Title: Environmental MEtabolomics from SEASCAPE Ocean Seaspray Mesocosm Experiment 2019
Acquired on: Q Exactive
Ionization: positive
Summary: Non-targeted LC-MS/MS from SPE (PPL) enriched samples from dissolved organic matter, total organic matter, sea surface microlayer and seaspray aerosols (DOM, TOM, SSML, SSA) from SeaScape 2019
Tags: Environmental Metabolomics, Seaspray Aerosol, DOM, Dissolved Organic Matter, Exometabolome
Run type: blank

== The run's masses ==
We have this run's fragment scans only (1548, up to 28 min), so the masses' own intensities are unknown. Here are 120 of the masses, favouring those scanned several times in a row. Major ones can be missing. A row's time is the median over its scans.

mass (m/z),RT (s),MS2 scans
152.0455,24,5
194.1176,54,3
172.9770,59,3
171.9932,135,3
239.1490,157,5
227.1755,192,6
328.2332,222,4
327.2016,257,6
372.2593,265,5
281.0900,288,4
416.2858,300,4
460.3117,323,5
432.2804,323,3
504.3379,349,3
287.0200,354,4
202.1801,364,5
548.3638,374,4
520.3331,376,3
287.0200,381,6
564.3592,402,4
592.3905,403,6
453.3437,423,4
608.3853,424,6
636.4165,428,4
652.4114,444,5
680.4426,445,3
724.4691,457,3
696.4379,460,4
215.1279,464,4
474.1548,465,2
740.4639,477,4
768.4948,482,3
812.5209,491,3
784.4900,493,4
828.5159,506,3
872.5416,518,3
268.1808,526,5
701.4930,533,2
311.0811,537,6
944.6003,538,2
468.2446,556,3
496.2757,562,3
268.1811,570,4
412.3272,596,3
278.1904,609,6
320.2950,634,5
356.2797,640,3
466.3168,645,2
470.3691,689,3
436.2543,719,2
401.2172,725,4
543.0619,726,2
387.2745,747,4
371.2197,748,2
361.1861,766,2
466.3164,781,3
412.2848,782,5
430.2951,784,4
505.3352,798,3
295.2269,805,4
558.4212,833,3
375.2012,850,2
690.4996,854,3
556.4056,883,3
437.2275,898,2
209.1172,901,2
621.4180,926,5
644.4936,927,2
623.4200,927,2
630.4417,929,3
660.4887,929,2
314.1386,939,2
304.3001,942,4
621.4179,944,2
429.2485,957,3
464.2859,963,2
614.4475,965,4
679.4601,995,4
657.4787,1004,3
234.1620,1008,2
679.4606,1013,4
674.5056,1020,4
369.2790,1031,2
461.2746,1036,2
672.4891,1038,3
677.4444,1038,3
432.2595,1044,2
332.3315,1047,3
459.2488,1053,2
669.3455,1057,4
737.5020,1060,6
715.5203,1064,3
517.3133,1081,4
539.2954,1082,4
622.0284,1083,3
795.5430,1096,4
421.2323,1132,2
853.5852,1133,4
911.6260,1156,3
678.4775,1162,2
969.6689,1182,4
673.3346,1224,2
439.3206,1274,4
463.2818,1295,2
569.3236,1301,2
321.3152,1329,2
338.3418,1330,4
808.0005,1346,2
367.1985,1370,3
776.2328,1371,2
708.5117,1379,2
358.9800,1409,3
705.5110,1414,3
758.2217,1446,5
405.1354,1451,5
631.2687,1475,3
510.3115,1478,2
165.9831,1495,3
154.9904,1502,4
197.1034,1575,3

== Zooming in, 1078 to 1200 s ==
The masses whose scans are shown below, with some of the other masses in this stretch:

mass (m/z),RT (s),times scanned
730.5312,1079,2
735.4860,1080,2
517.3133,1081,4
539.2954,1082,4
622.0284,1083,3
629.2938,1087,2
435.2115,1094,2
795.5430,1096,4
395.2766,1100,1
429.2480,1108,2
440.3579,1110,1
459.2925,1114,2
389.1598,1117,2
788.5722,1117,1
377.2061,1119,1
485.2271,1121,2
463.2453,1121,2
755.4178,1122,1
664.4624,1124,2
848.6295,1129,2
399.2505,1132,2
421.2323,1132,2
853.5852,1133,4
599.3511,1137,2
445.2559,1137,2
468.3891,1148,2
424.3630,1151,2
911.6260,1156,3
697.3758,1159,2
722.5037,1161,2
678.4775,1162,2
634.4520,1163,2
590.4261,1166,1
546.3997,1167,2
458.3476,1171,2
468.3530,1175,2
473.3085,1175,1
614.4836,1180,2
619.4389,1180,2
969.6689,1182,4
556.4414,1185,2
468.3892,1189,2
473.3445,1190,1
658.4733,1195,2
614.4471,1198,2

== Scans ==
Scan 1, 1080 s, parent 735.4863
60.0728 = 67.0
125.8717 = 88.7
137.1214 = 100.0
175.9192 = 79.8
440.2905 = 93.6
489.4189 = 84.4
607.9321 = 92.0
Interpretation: Ion formula probably C36H72NaO13+. Another ion of the same compound would help confirm this.

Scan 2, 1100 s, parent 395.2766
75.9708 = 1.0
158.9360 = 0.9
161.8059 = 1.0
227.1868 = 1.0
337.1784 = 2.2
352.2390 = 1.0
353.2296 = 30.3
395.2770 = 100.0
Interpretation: Neutral losses: C3H6 to 353.2296.

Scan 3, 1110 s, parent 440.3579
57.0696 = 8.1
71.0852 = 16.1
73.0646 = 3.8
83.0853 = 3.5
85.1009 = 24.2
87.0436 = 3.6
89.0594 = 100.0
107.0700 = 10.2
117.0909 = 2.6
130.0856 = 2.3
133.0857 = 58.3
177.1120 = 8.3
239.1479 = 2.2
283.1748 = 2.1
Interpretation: [M+NH4]+ of C22H46O7; a weak lead is CCCCCCCCCCOCCOCCOCCOCCOCCOCCO or something close to it. Class: Organooxygen compounds.
Peaks:
- 57.0696: C4H9+
- 71.0852: C5H11+
- 85.1009: C6H13+
- 89.0594: C4H9O2+
- 107.0700: C4H11O3+
- 133.0857: C6H13O3+
- 177.1120: C8H17O4+
Possible structures for C22H46O7 [M+NH4]+ (probability):
- CCCCCCCCCCOCCOCCOCCOCCOCCOCCO (0.37)
- CC(C)CCCCCCCOCCOCCOCCOCCOCCOCCO (0.06)
- other (0.57)

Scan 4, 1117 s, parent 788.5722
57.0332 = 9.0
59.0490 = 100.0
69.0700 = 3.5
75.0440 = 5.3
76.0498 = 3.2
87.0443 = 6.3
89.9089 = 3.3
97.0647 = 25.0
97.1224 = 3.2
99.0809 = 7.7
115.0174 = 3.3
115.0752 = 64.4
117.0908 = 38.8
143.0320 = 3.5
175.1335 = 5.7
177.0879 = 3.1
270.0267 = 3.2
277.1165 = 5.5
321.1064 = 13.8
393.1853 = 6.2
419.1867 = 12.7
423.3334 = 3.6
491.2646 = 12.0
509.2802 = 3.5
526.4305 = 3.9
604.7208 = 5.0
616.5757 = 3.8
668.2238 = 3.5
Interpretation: Ion formula probably C39H82NO14+.
Peaks:
- 57.0332: C3H5O+
- 59.0490: C3H7O+
- 75.0440: C3H7O2+
- 87.0443: C4H7O2+
- 97.0647: C6H9O+
- 99.0809: C6H11O+
- 115.0752: C6H11O2+
- 117.0908: C6H13O2+
- 175.1335: C9H19O3+
- 321.1064: C12H19NO9+•

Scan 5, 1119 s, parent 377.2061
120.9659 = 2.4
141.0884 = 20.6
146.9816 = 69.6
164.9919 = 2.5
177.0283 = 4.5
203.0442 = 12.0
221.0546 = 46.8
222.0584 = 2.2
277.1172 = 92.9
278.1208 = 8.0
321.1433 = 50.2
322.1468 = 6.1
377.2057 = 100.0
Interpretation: C16H35NaO6P+; most likely C16H35O6P as [M+Na]+. No structure assigned. Class: Organic phosphoric acids and derivatives.
Peaks:
- 141.0884: C6H14NaO2+
- 146.9816: C2H5NaO4P+
- 177.0283: C4H11NaO4P+
- 203.0442: C6H13NaO4P+
- 221.0546: C6H15NaO5P+
- 277.1172: C10H23NaO5P+
- 321.1433: C12H27NaO6P+
- 377.2057: C16H35NaO6P+ precursor
Possible structures for C16H35O6P [M+Na]+ (probability):
- CCCCOCCOP(=O)(OCCCC)OCCOCCCC (in silico) (0.22)
- other (0.78)

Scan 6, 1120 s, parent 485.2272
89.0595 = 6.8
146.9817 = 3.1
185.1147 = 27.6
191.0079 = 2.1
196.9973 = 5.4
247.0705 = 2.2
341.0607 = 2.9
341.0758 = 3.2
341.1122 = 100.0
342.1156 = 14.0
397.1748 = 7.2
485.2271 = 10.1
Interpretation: C22H39NaO8P+; most likely C22H39O8P as [M+Na]+. No structure assigned. Class: Organic phosphoric acids and derivatives.
Peaks:
- 89.0595: C4H9O2+
- 185.1147: C8H18NaO3+
- 196.9973: C6H7NaO4P+
- 341.1122: C14H23NaO6P+
- 397.1748: C18H31NaO6P+
- 485.2271: C22H39NaO8P+ precursor
Possible structures for C22H39O8P [M+Na]+ (probability):
- CCCCOCCOCCOP(=O)(OCCOCCOCCCC)Oc1ccccc1 (in silico) (0.21)
- other (0.79)

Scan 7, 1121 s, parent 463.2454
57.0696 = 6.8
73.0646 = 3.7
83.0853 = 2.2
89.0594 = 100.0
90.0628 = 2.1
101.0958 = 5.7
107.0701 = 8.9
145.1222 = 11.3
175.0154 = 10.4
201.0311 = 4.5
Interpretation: Comes out with scan 6, and together they fit one molecule, C22H39O8P, as [M+Na]+ there and [M+H]+ here. So this ion is probably C22H40O8P+.
Peaks:
- 57.0696: C4H9+
- 89.0594: C4H9O2+
- 101.0958: C6H13O+
- 107.0701: C4H11O3+
- 145.1222: C8H17O2+
- 175.0154: C6H8O4P+
- 201.0311: C8H10O4P+

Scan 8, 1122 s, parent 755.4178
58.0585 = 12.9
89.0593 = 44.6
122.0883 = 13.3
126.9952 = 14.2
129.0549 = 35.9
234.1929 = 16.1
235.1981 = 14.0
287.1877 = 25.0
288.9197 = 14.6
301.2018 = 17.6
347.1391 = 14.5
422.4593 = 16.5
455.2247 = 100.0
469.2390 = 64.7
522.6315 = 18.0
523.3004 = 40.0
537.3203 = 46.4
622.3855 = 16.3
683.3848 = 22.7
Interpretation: By mass alone: 129.0549 C6H9O3+, 89.0593 C4H9O2+. Commonly read as 89.0593 (polyethylene glycol unit), though other structures fit.

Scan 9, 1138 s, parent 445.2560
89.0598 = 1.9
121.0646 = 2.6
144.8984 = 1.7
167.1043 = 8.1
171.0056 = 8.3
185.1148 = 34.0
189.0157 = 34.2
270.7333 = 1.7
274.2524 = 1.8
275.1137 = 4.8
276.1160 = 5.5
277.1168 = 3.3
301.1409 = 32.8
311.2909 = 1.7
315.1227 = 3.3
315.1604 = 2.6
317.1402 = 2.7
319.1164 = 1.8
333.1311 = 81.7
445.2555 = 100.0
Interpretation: C24H38NaO6+; most likely C24H38O6 as [M+Na]+. No structure assigned.
Peaks:
- 167.1043: C8H16NaO2+
- 185.1148: C8H18NaO3+
- 189.0157: C8H6NaO4+
- 301.1409: C16H22NaO4+
- 333.1311: C16H22NaO6+
- 445.2555: C24H38NaO6+ precursor

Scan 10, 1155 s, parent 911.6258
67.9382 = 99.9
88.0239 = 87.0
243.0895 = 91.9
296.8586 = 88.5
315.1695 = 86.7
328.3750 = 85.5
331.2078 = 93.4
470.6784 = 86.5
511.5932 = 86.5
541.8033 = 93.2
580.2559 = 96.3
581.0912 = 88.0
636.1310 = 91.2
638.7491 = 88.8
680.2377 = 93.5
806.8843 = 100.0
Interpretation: The ion is C45H92NaO16+. Another ion of the same compound would help confirm this.

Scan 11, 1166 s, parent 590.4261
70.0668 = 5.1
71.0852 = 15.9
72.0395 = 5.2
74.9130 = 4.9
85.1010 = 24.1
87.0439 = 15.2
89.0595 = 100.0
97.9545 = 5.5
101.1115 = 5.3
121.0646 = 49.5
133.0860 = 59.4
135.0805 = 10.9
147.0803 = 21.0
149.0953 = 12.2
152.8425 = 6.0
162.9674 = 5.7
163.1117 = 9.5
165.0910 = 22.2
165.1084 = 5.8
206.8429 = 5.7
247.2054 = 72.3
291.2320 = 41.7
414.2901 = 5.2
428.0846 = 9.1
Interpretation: The ion is C31H60NO9+. Class: Phenol ethers.
Peaks:
- 71.0852: C5H11+
- 85.1010: C6H13+
- 87.0439: C4H7O2+
- 121.0646: C8H9O+
- 135.0805: C9H11O+
- 147.0803: C10H11O+
- 149.0953: C10H13O+
- 163.1117: C11H15O+
- 165.0910: C10H13O2+
- 247.2054: C17H27O+
- 291.2320: C19H31O2+

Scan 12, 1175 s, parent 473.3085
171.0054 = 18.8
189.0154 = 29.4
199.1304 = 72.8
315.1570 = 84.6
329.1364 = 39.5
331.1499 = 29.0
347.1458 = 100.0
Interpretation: The ion is C23H46NaO8+. Another ion of the same compound would help confirm this.

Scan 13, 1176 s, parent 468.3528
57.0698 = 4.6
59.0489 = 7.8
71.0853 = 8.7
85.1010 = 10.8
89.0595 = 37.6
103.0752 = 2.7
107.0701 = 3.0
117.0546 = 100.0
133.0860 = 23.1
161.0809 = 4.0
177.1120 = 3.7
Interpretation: [M+NH4]+ of C23H46O8; probably CCCCCCCCCCOCCOCCOCCOCCOCCOCC(=O)OC or a near isomer. Class: Carboxylic acids and derivatives.
Peaks:
- 57.0698: C4H9+
- 59.0489: C3H7O+
- 71.0853: C5H11+
- 85.1010: C6H13+
- 89.0595: C4H9O2+
- 117.0546: C5H9O3+
- 133.0860: C6H13O3+
- 161.0809: C7H13O4+

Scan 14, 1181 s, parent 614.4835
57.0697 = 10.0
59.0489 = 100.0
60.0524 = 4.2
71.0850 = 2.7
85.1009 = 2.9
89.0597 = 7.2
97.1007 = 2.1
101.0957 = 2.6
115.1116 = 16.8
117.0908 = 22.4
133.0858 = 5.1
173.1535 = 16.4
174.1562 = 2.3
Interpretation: C31H68NO10+; most likely C31H64O10 as [M+NH4]+. No structure assigned. Class: Organooxygen compounds.
Peaks:
- 57.0697: C4H9+
- 59.0489: C3H7O+
- 89.0597: C4H9O2+
- 115.1116: C7H15O+
- 117.0908: C6H13O2+
- 133.0858: C6H13O3+
- 173.1535: C10H21O2+
Possible structures for C31H64O10 [M+NH4]+ (probability):
- CCCCOCC(C)OCC(C)OCC(C)OCC(C)OCC(C)OCC(C)OCC(C)OCC(C)OCC(C)O (0.46)
- CCCCOC(C)COC(C)COC(C)COC(C)COC(C)COC(C)COC(C)COC(C)COC(C)CO (0.09)
- other (0.45)

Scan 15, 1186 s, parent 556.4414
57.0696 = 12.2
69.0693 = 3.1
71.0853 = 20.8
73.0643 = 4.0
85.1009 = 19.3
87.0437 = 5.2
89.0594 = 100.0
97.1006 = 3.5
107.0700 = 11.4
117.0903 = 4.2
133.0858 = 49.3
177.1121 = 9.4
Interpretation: [M+NH4]+ of C28H58O9; a weak lead is Octaethylene glycol monododecyl ether, CCCCCCCCCCCCOCCOCCOCCOCCOCCOCCOCCOCCO or something close to it. Class: Organooxygen compounds.
Peaks:
- 57.0696: C4H9+
- 71.0853: C5H11+
- 85.1009: C6H13+
- 87.0437: C4H7O2+
- 89.0594: C4H9O2+
- 107.0700: C4H11O3+
- 117.0903: C6H13O2+
- 133.0858: C6H13O3+
- 177.1121: C8H17O4+

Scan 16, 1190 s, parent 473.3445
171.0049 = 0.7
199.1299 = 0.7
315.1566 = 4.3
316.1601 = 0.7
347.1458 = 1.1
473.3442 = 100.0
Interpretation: The ion is C24H50NaO7+. Another ion of the same compound would help confirm this.

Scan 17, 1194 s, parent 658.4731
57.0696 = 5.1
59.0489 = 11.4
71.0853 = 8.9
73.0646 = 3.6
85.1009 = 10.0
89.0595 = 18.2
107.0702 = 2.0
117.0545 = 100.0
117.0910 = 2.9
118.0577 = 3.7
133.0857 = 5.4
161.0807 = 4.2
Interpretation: C32H68NO12+; most likely C32H64O12 as [M+NH4]+. No structure assigned. Class: Carboxylic acids and derivatives.
Peaks:
- 57.0696: C4H9+
- 59.0489: C3H7O+
- 71.0853: C5H11+
- 85.1009: C6H13+
- 89.0595: C4H9O2+
- 117.0545: C5H9O3+
- 133.0857: C6H13O3+
- 161.0807: C7H13O4+
Possible structures for C32H64O12 [M+NH4]+ (probability):
- CCCCCCCCCCCOCCOCCOCCOCCOCCOCCOCCOCCOCCOCC(=O)OC (in silico) (0.21)
- other (0.79)

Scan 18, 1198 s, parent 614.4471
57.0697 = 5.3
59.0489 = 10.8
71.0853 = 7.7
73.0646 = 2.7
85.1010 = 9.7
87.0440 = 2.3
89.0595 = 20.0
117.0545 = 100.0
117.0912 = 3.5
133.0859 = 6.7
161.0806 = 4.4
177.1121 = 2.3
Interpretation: C30H64NO11+; most likely C30H60O11 as [M+NH4]+. No structure assigned. Class: Carboxylic acids and derivatives.
Peaks:
- 57.0697: C4H9+
- 59.0489: C3H7O+
- 71.0853: C5H11+
- 85.1010: C6H13+
- 89.0595: C4H9O2+
- 117.0545: C5H9O3+
- 133.0859: C6H13O3+
- 161.0806: C7H13O4+
Possible structures for C30H60O11 [M+NH4]+ (probability):
- CCCCCCCCCCCOCCOCCOCCOCCOCCOCCOCCOCCOCC(=O)OC (in silico) (0.20)
- CCCCCCCCCCOCCOCCOCCOCCOCCOCCOCCOCCOCCC(=O)OC (0.04)
- other (0.76)

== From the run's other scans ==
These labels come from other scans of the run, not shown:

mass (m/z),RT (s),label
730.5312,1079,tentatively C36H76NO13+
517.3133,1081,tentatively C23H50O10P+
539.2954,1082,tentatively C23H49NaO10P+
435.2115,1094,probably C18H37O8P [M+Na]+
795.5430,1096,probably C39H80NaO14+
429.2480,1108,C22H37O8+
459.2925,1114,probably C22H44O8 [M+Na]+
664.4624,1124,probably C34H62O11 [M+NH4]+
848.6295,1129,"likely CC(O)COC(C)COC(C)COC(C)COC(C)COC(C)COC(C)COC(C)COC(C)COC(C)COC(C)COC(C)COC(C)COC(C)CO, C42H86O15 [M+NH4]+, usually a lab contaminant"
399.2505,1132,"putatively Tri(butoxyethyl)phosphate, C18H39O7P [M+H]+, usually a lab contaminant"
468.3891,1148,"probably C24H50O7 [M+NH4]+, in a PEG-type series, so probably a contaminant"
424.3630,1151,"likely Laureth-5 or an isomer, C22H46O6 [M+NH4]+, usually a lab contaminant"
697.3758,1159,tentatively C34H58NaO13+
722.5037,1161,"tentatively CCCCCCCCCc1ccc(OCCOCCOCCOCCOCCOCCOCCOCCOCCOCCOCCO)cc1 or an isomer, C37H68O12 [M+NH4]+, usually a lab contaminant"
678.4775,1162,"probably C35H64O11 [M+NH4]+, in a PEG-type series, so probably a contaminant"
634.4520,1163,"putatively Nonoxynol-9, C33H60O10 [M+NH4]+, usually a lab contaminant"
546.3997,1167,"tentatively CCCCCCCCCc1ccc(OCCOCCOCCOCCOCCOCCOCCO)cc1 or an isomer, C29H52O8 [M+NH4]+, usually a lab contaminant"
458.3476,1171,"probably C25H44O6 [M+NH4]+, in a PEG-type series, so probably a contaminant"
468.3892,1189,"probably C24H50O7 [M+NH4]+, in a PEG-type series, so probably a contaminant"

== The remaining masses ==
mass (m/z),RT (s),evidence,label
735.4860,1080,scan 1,tentatively C36H72NaO13+
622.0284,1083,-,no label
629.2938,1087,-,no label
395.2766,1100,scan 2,no label
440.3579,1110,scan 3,"tentatively CCCCCCCCCCOCCOCCOCCOCCOCCOCCO or an isomer, C22H46O7 [M+NH4]+, usually a lab contaminant"
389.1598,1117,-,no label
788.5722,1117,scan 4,tentatively C39H82NO14+
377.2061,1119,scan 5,probably C16H35O6P [M+Na]+
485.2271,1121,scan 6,probably C22H39O8P [M+Na]+
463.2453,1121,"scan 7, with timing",probably [M+H]+ of the molecule that gives 485.2271 (C22H39O8P)
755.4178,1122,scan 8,no label
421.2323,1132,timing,"probably [M+Na]+ of the molecule that gives 399.2505 (putatively Tri(butoxyethyl)phosphate), usually a lab contaminant"
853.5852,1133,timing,"probably [M+Na]+ of the molecule that gives 848.6295 (C42H86O15), usually a lab contaminant"
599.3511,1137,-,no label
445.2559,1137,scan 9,probably C24H38O6 [M+Na]+
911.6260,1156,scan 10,probably C45H92NaO16+
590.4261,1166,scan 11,"C31H60NO9+, in a PEG-type series, so probably a contaminant"
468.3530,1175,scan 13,"likely CCCCCCCCCCOCCOCCOCCOCCOCCOCC(=O)OC or an isomer, C23H46O8 [M+NH4]+, usually a lab contaminant"
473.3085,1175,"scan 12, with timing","probably [M+Na]+ of the molecule that gives 468.3530 (likely CCCCCCCCCCOCCOCCOCCOCCOCCOCC(=O)OC or an isomer), usually a lab contaminant"
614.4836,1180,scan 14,probably C31H64O10 [M+NH4]+
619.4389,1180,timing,probably [M+Na]+ of the molecule that gives 614.4836 (C31H64O10)
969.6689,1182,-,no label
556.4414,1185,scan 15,"tentatively Octaethylene glycol monododecyl ether or an isomer, C28H58O9 [M+NH4]+, usually a lab contaminant"
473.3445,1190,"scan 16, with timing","probably [M+Na]+ of the molecule that gives 468.3892 (C24H50O7), in a PEG-type series, so probably a contaminant"
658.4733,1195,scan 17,probably C32H64O12 [M+NH4]+
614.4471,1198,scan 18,probably C30H60O11 [M+NH4]+

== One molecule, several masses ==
- At 1121 s, 2 masses probably come from one molecule, C22H39O8P: 485.2271 [M+Na]+ and 463.2453 [M+H]+.
- At 1129 s, 2 masses probably come from one molecule, likely CC(O)COC(C)COC(C)COC(C)COC(C)COC(C)COC(C)COC(C)COC(C)COC(C)COC(C)COC(C)COC(C)COC(C)CO (C42H86O15), usually a lab contaminant: 848.6295 [M+NH4]+ and 853.5852 [M+Na]+.
- At 1132 s, 2 masses probably come from one molecule, putatively Tri(butoxyethyl)phosphate (C18H39O7P), usually a lab contaminant: 399.2505 [M+H]+ and 421.2323 [M+Na]+.
- At 1175 s, 2 masses probably come from one molecule, likely CCCCCCCCCCOCCOCCOCCOCCOCCOCC(=O)OC or an isomer (C23H46O8), usually a lab contaminant: 468.3530 [M+NH4]+ and 473.3085 [M+Na]+.
- At 1180 s, 2 masses probably come from one molecule, C31H64O10: 614.4836 [M+NH4]+ and 619.4389 [M+Na]+.
- At 1189 s, 2 masses probably come from one molecule, C24H50O7, in a PEG-type series, so probably a contaminant: 468.3892 [M+NH4]+ and 473.3445 [M+Na]+.